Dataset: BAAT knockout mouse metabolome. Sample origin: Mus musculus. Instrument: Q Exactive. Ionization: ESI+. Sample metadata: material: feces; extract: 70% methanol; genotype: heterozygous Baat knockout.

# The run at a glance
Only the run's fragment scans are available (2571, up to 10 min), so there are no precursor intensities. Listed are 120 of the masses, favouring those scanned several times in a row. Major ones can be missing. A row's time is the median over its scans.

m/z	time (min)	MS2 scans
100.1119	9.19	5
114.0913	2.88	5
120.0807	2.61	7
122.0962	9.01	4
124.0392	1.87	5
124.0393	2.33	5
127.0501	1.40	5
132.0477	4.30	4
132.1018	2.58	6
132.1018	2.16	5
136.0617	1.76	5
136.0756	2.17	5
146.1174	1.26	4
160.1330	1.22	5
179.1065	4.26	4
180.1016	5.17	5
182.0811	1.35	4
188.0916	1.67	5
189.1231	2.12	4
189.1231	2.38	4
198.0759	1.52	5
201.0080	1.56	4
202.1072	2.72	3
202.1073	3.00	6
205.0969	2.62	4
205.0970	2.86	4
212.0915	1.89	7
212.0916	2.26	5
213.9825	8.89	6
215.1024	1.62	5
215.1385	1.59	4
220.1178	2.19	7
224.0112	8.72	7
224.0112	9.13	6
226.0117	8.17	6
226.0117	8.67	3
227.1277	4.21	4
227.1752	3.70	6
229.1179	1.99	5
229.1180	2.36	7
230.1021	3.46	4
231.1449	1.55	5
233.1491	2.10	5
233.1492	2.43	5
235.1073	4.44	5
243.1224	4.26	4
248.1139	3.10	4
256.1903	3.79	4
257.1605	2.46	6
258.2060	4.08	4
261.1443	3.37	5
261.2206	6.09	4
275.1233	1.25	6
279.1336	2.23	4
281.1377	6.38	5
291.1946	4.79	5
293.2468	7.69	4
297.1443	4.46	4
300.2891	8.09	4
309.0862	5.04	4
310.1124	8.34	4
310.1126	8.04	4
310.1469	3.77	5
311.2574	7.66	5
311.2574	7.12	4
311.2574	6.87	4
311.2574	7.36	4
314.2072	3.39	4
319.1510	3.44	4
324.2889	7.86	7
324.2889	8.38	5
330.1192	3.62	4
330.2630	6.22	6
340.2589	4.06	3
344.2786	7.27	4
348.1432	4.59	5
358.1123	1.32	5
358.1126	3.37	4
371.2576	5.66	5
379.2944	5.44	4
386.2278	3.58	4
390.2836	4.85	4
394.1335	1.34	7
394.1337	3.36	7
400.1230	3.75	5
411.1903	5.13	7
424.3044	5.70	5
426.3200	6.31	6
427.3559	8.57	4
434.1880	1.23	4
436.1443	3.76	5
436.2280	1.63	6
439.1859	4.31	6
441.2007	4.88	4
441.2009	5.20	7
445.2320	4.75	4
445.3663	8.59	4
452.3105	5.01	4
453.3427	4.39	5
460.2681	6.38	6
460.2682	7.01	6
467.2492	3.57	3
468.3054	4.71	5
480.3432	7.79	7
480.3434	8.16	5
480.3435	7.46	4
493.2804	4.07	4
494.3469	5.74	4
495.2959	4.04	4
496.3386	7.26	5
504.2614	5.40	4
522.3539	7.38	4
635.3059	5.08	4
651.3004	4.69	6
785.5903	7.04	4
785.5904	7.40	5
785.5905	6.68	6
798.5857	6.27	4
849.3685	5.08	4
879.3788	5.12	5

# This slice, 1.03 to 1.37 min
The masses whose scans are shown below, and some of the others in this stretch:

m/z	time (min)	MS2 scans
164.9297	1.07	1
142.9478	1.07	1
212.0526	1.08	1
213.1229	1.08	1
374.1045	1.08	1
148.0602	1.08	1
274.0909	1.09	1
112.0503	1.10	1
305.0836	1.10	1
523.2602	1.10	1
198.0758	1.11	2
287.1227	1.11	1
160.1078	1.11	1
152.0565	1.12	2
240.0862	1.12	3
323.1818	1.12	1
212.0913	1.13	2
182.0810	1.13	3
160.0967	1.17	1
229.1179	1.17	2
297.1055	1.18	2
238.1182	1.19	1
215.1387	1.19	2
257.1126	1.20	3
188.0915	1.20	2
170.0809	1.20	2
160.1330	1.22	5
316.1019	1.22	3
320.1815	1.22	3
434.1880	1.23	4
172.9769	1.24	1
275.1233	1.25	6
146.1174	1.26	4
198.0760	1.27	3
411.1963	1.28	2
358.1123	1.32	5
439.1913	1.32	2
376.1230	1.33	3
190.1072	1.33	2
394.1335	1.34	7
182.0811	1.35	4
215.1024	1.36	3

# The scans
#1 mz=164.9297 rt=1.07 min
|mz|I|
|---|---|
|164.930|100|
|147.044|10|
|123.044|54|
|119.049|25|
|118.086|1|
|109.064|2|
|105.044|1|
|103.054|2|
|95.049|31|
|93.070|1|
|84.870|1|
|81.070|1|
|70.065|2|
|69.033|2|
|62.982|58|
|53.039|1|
Unknown.

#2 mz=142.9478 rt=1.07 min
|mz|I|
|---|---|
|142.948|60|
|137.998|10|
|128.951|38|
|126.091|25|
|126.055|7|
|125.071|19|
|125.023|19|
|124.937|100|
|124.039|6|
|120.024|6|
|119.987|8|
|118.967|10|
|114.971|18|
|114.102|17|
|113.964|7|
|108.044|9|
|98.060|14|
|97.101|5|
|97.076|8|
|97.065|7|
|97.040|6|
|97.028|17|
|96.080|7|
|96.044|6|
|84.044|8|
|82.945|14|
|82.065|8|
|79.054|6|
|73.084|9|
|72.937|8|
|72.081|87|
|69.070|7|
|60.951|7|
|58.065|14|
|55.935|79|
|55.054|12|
Precursor loses H2O to 124.937.

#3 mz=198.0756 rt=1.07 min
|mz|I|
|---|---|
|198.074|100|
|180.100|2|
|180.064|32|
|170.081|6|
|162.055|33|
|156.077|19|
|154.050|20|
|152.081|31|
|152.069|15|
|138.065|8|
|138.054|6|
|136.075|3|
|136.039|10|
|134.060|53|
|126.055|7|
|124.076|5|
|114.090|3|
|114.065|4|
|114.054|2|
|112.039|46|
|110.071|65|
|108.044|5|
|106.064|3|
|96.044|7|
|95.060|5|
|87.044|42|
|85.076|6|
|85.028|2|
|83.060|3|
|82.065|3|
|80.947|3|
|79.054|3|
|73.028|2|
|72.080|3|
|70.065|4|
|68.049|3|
Ion formula C9H12NO4+; adduct and structure open. Possibly formed in the source.
Annotated peaks:
- 198.074 C9H12NO4+ (precursor)
- 180.064 C9H10NO3+ (H2O lost)
- 170.081 C8H12NO3+ (CO lost)
- 162.055 C9H8NO2+ (2 H2O lost)
- 154.050 C7H8NO3+ (C2H4O lost)
- 152.069 C8H10NO2+ (CH2O2 lost)
- 138.054 C7H8NO2+ (C2H4O2 lost)
- 136.075 C8H10NO+ (CH2O3 lost)
- 136.039 C7H6NO2+ (C2H6O2 lost)
- 134.060 C8H8NO+ (CH2O2 + H2O lost)
- 126.055 C6H8NO2+ (C3H4O2 lost)
- 124.076 C7H10NO+ (C2H2O3 lost)
- 114.090 C6H12NO+ (C3O3 lost)
- 112.039 C5H6NO2+ (C4H6O2 lost)
- 108.044 C6H6NO+ (C3H6O3 lost)
- 106.064 C7H8N+ (C2H4O4 lost)
- 96.044 C5H6NO+
- 87.044 C4H7O2+
- 82.065 C5H8N+
- 79.054 C6H7+
- 70.065 C4H8N+
- 68.049 C4H6N+

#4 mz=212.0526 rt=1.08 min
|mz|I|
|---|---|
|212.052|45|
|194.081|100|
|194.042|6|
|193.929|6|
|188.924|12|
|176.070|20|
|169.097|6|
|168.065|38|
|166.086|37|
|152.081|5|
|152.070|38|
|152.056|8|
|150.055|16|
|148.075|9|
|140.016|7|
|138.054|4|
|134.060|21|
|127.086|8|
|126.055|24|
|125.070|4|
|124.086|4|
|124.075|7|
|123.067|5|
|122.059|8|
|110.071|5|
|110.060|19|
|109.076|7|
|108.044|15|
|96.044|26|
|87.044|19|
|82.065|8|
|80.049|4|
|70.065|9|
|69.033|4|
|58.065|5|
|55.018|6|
Ion formula C7H11NNaO5+; adduct and structure open. This ion alone may not settle the call.

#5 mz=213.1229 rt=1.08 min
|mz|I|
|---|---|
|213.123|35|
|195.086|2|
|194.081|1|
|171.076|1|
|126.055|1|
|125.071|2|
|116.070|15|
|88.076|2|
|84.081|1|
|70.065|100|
Likely Pro-Pro, O=C(O)C1CCCN1C(=O)C1CCCN1 or a close isomer (C10H16N2O3, [M+H]+). Class: Carboxylic acids and derivatives.
Annotated peaks:
- 213.123 C10H17N2O3+ (precursor)
- 116.070 C5H10NO2+ (C5H7NO lost)
- 70.065 C4H8N+

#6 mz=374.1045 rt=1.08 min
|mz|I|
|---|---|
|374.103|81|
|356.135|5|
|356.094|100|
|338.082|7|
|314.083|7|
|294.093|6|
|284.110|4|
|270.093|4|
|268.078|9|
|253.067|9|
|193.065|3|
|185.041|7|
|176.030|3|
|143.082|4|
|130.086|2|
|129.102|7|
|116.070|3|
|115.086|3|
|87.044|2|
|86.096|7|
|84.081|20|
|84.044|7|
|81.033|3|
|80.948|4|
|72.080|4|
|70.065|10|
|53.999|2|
C13H21NNaO10+; most likely C13H21NO10 as [M+Na]+. No structure assigned. Class: Organooxygen compounds.
Candidates for C13H21NO10 [M+Na]+, with the chance of each:
- N-Acetyl-9-O-acetylneuraminic acid, CC(=O)NC1C(O)CC(O)(C(=O)O)OC1C(O)C(O)COC(C)=O, p=0.27
- CC(=O)NC1C(C(O)C(O)CO)OC(O)(C(=O)O)CC1(O)C(C)=O, p=0.12
- CC(=O)NC1C(O)CC(O)(C(=O)O)OC1C(O)C(O)C(O)C(C)=O, p=0.09
- CC(=O)NC1C(O)CC(O)(C(=O)O)OC1C(O)C(CO)OC(C)=O, p=0.07
- CC(=O)N(C(C)=O)C1C(O)CC(O)(C(=O)O)OC1C(O)C(O)CO, p=0.06
- none of these, p=0.39
Annotated peaks:
- 374.103 C13H21NNaO10+ (precursor)
- 356.094 C13H19NNaO9+ (H2O lost)
- 294.093 C12H17NNaO6+ (CH4O4 lost)
- 268.078 C10H15NNaO6+
- 253.067 C10H14NaO6+
- 185.041 C6H10NaO5+
- 86.096 C5H12N+
- 84.081 C5H10N+
- 84.044 C4H6NO+
- 70.065 C4H8N+

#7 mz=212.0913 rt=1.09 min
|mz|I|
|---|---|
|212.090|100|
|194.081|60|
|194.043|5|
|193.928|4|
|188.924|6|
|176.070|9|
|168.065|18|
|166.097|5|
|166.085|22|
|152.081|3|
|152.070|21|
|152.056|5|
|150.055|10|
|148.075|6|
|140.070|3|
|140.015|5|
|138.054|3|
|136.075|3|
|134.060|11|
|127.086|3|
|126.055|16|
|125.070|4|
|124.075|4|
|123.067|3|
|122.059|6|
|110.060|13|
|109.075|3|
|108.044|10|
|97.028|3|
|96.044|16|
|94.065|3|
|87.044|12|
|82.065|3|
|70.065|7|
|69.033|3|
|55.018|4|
C10H14NO4+; most likely C10H13NO4 as [M+H]+. No structure assigned.
Candidates for C10H13NO4 [M+H]+, with the chance of each:
- 4-[2-formyl-5-(hydroxymethyl)pyrrol-1-yl]butanoic acid, O=Cc1ccc(CO)n1CCCC(=O)O, p=0.30
- none of these, p=0.70
Annotated peaks:
- 212.090 C10H14NO4+ (precursor)
- 194.081 C10H12NO3+ (H2O lost)
- 176.070 C10H10NO2+ (2 H2O lost)
- 168.065 C8H10NO3+ (C2H4O lost)
- 166.085 C9H12NO2+ (CH2O2 lost)
- 152.070 C8H10NO2+ (C2H4O2 lost)
- 150.055 C8H8NO2+ (C2H6O2 lost)
- 148.075 C9H10NO+ (CH2O2 + H2O lost)
- 140.070 C7H10NO2+ (C3H4O2 lost)
- 138.054 C7H8NO2+ (C3H6O2 lost)
- 136.075 C8H10NO+ (C2H4O3 lost)
- 134.060 C8H8NO+ (C2H6O3 lost)
- 126.055 C6H8NO2+ (C4H6O2 lost)
- 124.075 C7H10NO+ (C3H4O3 lost)
- 122.059 C7H8NO+ (C3H6O3 lost)
- 110.060 C6H8NO+
- 108.044 C6H6NO+
- 97.028 C5H5O2+
- 96.044 C5H6NO+
- 94.065 C6H8N+
- 87.044 C4H7O2+
- 82.065 C5H8N+
- 70.065 C4H8N+
- 69.033 C4H5O+
- 55.018 C3H3O+

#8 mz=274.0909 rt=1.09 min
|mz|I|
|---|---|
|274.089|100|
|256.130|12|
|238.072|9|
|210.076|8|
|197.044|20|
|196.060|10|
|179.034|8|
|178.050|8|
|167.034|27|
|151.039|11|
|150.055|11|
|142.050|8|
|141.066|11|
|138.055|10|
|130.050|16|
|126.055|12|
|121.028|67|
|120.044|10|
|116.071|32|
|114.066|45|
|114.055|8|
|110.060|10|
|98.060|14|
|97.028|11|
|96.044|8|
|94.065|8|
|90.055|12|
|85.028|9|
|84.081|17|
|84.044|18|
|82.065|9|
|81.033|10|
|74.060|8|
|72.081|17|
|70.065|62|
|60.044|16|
Precursor loses CH2O2 + H2O to 210.076, C5H8O4 to 142.050, C6H8O6 to 98.060. Low-mass fragments fit 142.050 C6H8NO3+, 141.066 C6H9N2O2+, 138.055 C7H8NO2+, 130.050 C5H8NO3+, 126.055 C6H8NO2+, 116.071 C5H10NO2+, 114.066 C4H8N3O+, 114.055 C5H8NO2+, 110.060 C6H8NO+, 98.060 C5H8NO+, 97.028 C5H5O2+, 96.044 C5H6NO+, 94.065 C6H8N+, 90.055 C3H8NO2+, 85.028 C4H5O2+, 84.081 C5H10N+, 84.044 C4H6NO+, 82.065 C5H8N+, 81.033 C5H5O+, 74.060 C3H8NO+, 72.081 C4H10N+, 70.065 C4H8N+, 60.044 C2H6NO+.

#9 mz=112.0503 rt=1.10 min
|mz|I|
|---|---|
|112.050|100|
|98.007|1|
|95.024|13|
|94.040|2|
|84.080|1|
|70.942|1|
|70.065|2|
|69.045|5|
Tentatively Cytosine, N=c1ccnc(O)[nH]1 (C4H5N3O, [M+H]+). Class: Diazines.
Candidates for C4H5N3O [M+H]+, with the chance of each:
- Cytosine, N=c1ccnc(O)[nH]1, p=0.54
- none of these, p=0.46
Annotated peaks:
- 112.050 C4H6N3O+ (precursor)
- 95.024 C4H3N2O+ (NH3 lost)
- 94.040 C4H4N3+ (H2O lost)
- 69.045 C3H5N2+ (HNCO lost)

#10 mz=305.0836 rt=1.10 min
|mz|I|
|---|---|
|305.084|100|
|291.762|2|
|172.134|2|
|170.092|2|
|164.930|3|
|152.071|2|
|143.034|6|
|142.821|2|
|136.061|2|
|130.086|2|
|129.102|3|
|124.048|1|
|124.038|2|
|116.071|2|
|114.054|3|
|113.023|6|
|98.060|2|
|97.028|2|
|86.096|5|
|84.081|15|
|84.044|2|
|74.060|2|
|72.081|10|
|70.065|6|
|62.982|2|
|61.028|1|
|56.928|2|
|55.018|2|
Low-mass fragments fit 170.092 C7H12N3O2+, 143.034 C6H7O4+, 130.086 C6H12NO2+, 114.054 C5H8NO2+, 113.023 C5H5O3+, 98.060 C5H8NO+, 97.028 C5H5O2+, 86.096 C5H12N+, 84.081 C5H10N+, 84.044 C4H6NO+, 74.060 C3H8NO+, 72.081 C4H10N+, 70.065 C4H8N+, 61.028 C2H5O2+, 55.018 C3H3O+.

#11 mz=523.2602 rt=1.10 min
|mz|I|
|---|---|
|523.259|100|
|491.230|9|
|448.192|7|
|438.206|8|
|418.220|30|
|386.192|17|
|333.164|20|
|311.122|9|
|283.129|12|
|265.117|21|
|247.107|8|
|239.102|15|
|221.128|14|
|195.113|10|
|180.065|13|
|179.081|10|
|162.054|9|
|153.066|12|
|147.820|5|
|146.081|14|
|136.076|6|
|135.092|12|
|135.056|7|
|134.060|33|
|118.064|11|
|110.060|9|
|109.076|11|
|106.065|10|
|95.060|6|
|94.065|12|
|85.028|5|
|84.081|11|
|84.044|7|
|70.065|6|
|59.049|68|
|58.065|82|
Low-mass fragments fit 153.066 C7H9N2O2+, 146.081 C6H12NO3+, 136.076 C8H10NO+, 135.092 C8H11N2+, 118.064 C8H8N+, 110.060 C6H8NO+, 109.076 C6H9N2+, 106.065 C7H8N+, 95.060 C5H7N2+, 94.065 C6H8N+, 85.028 C4H5O2+, 84.081 C5H10N+, 84.044 C4H6NO+, 70.065 C4H8N+, 59.049 C3H7O+, 58.065 C3H8N+. Formula candidates: C21H39N4O11+ 0.16.

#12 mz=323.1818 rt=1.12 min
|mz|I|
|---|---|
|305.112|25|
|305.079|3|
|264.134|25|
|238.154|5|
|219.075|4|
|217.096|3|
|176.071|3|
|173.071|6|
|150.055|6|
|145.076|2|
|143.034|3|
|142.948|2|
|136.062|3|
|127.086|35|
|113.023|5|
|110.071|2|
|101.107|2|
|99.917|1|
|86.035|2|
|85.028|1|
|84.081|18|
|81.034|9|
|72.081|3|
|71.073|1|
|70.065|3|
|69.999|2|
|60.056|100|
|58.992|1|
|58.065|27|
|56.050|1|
Tentative composition C14H23N6O3+.
Annotated peaks:
- 264.134 C13H18N3O3+ (CH5N3 lost)
- 238.154 C12H20N3O2+ (C2H3N3O lost)
- 173.071 C10H9N2O+
- 150.055 C8H8NO2+
- 127.086 C6H11N2O+
- 113.023 C5H5O3+
- 84.081 C5H10N+
- 81.034 C5H5O+
- 58.065 C3H8N+

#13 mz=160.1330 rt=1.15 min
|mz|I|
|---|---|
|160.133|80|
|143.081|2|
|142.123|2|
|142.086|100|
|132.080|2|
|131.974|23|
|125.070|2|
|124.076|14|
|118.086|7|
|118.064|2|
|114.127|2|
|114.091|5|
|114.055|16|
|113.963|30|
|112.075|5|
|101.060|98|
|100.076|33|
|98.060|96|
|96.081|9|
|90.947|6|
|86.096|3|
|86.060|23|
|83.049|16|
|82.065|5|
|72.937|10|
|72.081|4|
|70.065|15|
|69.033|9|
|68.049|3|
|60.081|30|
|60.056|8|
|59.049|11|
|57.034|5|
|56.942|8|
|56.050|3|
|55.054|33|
Ion formula C8H18NO2+; adduct and structure open. Class: Carboxylic acids and derivatives.
Annotated peaks:
- 160.133 C8H18NO2+ (precursor)
- 118.086 C5H12NO2+ (C3H6 lost)
- 114.091 C6H12NO+ (C2H6O lost)
- 112.075 C6H10NO+
- 101.060 C5H9O2+ (C3H9N lost)
- 100.076 C5H10NO+ (C3H8O lost)
- 98.060 C5H8NO+
- 96.081 C6H10N+
- 86.060 C4H8NO+ (C4H10O lost)
- 83.049 C5H7O+
- 82.065 C5H8N+
- 70.065 C4H8N+ (C4H10O2 lost)
- 69.033 C4H5O+
- 60.081 C3H10N+
- 59.049 C3H7O+
- 57.034 C3H5O+
- 55.054 C4H7+

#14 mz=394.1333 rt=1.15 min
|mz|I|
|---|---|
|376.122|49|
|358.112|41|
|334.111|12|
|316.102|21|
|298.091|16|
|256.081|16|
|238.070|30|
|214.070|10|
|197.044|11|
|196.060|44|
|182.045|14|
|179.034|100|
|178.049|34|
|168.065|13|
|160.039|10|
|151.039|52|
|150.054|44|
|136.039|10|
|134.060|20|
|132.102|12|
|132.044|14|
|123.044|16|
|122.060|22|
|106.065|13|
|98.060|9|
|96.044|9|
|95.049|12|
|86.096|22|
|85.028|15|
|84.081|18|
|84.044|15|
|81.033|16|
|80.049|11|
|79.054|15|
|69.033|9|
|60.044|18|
[M+H]+ of C15H23NO11; a weak lead is CC(=O)NC1C(O)CC(O)(C(=O)O)OC1C(OC(C)=O)C(O)COC(C)=O or something close to it.
Candidates for C15H23NO11 [M+H]+, with the chance of each:
- CC(=O)NC1C(O)CC(O)(C(=O)O)OC1C(OC(C)=O)C(O)COC(C)=O, p=0.20
- CC(=O)NC1C(O)CC(O)(C(=O)O)OC1C(O)C(COC(C)=O)OC(C)=O, p=0.14
- CC(=O)NC(C(O)CC(=O)C(=O)O)C(O)C(OC(C)=O)C(O)COC(C)=O, p=0.06
- CC(=O)NC(C(O)CC(=O)C(=O)O)C(O)C(O)C(COC(C)=O)OC(C)=O, p=0.04
- none of these, p=0.56
Annotated peaks:
- 358.112 C15H20NO9+ (2 H2O lost)
- 316.102 C13H18NO8+ (C2H6O3 lost)
- 298.091 C13H16NO7+
- 256.081 C11H14NO6+
- 214.070 C9H12NO5+
- 197.044 C9H9O5+
- 196.060 C9H10NO4+
- 182.045 C8H8NO4+
- 179.034 C9H7O4+
- 178.049 C9H8NO3+
- 168.065 C8H10NO3+
- 160.039 C9H6NO2+
- 151.039 C8H7O3+
- 150.054 C8H8NO2+
- 136.039 C7H6NO2+
- 134.060 C8H8NO+
- 132.102 C6H14NO2+
- 132.044 C8H6NO+
- 123.044 C7H7O2+
- 122.060 C7H8NO+
- 106.065 C7H8N+
- 98.060 C5H8NO+
- 96.044 C5H6NO+
- 95.049 C6H7O+
- 86.096 C5H12N+
- 85.028 C4H5O2+
- 84.081 C5H10N+
- 84.044 C4H6NO+
- 81.033 C5H5O+
- 80.049 C5H6N+
- 79.054 C6H7+
- 69.033 C4H5O+
- 60.044 C2H6NO+

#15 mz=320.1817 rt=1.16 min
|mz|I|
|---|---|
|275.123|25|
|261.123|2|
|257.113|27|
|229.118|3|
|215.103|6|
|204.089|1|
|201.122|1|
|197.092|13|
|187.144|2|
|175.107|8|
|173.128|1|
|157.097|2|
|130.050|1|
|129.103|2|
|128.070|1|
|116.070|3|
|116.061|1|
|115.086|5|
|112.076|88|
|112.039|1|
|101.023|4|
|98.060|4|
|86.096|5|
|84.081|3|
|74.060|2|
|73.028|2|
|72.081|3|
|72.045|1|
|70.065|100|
Low-mass fragments fit 115.086 C5H11N2O+, 112.076 C6H10NO+, 70.065 C4H8N+.

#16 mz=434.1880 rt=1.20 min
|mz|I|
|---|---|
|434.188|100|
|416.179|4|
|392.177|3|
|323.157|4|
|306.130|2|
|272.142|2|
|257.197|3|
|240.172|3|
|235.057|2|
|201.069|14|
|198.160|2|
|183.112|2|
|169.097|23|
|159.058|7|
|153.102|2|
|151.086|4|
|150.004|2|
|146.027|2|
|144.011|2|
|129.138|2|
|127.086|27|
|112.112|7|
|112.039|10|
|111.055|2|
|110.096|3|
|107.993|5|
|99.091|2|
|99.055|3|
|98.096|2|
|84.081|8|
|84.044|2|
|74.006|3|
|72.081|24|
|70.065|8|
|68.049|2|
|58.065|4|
C17H32N5O4S2+; most likely C17H31N5O4S2 as [M+H]+. No structure assigned. Class: Carboxylic acids and derivatives.
Annotated peaks:
- 434.188 C17H32N5O4S2+ (precursor)
- 416.179 C17H30N5O3S2+ (H2O lost)
- 392.177 C15H30N5O3S2+ (C2H2O lost)
- 323.157 C12H27N4O2S2+
- 306.130 C12H24N3O2S2+
- 272.142 C12H22N3O2S+
- 257.197 C12H25N4O2+
- 198.160 C10H20N3O+
- 183.112 C9H15N2O2+
- 169.097 C8H13N2O2+
- 159.058 C6H11N2OS+
- 153.102 C8H13N2O+
- 151.086 C8H11N2O+
- 146.027 C5H8NO2S+
- 144.011 C5H6NO2S+
- 129.138 C7H17N2+
- 127.086 C6H11N2O+
- 112.112 C7H14N+
- 112.039 C5H6NO2+
- 111.055 C5H7N2O+
- 110.096 C7H12N+
- 107.993 C2H6NS2+
- 99.091 C5H11N2+
- 99.055 C4H7N2O+
- 98.096 C6H12N+
- 84.081 C5H10N+
- 84.044 C4H6NO+
- 74.006 C2H4NS+
- 72.081 C4H10N+
- 70.065 C4H8N+
- 68.049 C4H6N+
- 58.065 C3H8N+

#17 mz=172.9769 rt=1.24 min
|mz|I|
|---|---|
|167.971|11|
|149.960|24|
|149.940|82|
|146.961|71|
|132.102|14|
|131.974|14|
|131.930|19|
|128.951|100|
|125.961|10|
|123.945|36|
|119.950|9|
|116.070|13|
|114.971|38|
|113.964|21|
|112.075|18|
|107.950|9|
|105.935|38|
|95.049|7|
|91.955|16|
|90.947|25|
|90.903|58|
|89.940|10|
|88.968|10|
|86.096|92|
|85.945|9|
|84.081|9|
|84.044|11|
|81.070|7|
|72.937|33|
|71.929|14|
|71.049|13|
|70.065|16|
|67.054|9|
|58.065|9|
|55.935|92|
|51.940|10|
Reads as inorganic or metal-containing ion.

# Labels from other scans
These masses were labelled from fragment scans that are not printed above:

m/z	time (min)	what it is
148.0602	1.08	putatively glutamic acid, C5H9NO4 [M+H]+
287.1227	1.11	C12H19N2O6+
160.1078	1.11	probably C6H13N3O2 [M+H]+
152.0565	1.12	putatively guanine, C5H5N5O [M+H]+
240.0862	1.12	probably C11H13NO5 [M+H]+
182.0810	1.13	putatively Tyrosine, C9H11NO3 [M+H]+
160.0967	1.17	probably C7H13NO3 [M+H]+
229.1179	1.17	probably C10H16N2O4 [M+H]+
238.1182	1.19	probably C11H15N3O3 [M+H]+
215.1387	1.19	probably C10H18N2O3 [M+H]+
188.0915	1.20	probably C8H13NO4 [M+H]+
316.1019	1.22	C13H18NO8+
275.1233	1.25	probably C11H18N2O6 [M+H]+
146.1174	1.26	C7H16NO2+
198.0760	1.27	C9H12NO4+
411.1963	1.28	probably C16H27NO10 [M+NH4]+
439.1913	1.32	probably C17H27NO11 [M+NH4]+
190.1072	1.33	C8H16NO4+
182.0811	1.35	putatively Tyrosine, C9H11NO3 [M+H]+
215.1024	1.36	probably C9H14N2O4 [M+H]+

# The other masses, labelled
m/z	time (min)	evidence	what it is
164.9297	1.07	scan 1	unassigned
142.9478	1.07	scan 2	unassigned
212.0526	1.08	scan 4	probably C7H11NNaO5+
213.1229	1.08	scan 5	likely Pro-Pro or an isomer, C10H16N2O3 [M+H]+
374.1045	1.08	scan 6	probably C13H21NO10 [M+Na]+
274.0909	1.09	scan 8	unassigned
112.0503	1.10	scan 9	tentatively Cytosine, C4H5N3O [M+H]+
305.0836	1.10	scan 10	unassigned
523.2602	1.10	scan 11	unassigned
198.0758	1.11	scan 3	C9H12NO4+
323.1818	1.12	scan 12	tentatively C14H23N6O3+
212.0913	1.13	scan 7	probably C10H13NO4 [M+H]+
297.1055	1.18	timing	probably [M+Na]+ of the molecule that gives 275.1233 (C11H18N2O6)
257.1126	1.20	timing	probably [M+NH4]+ of the molecule that gives 240.0862 (C11H13NO5)
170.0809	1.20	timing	probably [M+H-H2O]+ of the molecule that gives 188.0915 (C8H13NO4)
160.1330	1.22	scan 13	C8H18NO2+
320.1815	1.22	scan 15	unassigned
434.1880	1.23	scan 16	probably C17H31N5O4S2 [M+H]+
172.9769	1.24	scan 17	probably an inorganic or metal-containing ion
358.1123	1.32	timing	probably [M+H-2H2O]+ of the molecule that gives 394.1335 (C15H23NO11)
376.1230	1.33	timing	probably [M+H-H2O]+ of the molecule that gives 394.1335 (C15H23NO11)
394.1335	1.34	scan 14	tentatively CC(=O)NC1C(O)CC(O)(C(=O)O)OC1C(OC(C)=O)C(O)COC(C)=O or an isomer, C15H23NO11 [M+H]+

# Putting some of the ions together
- At 1.12 min, 2 masses probably come from one molecule, C11H13NO5: 240.0862 [M+H]+ and 257.1126 [M+NH4]+.
- At 1.20 min, 2 masses probably come from one molecule, C8H13NO4: 188.0915 [M+H]+ and 170.0809 [M+H-H2O]+.
- At 1.25 min, 2 masses probably come from one molecule, C11H18N2O6: 275.1233 [M+H]+ and 297.1055 [M+Na]+.
- At 1.34 min, 3 masses probably come from one molecule, tentatively CC(=O)NC1C(O)CC(O)(C(=O)O)OC1C(OC(C)=O)C(O)COC(C)=O or an isomer (C15H23NO11): 394.1335 [M+H]+, 376.1230 [M+H-H2O]+ and 358.1123 [M+H-2H2O]+.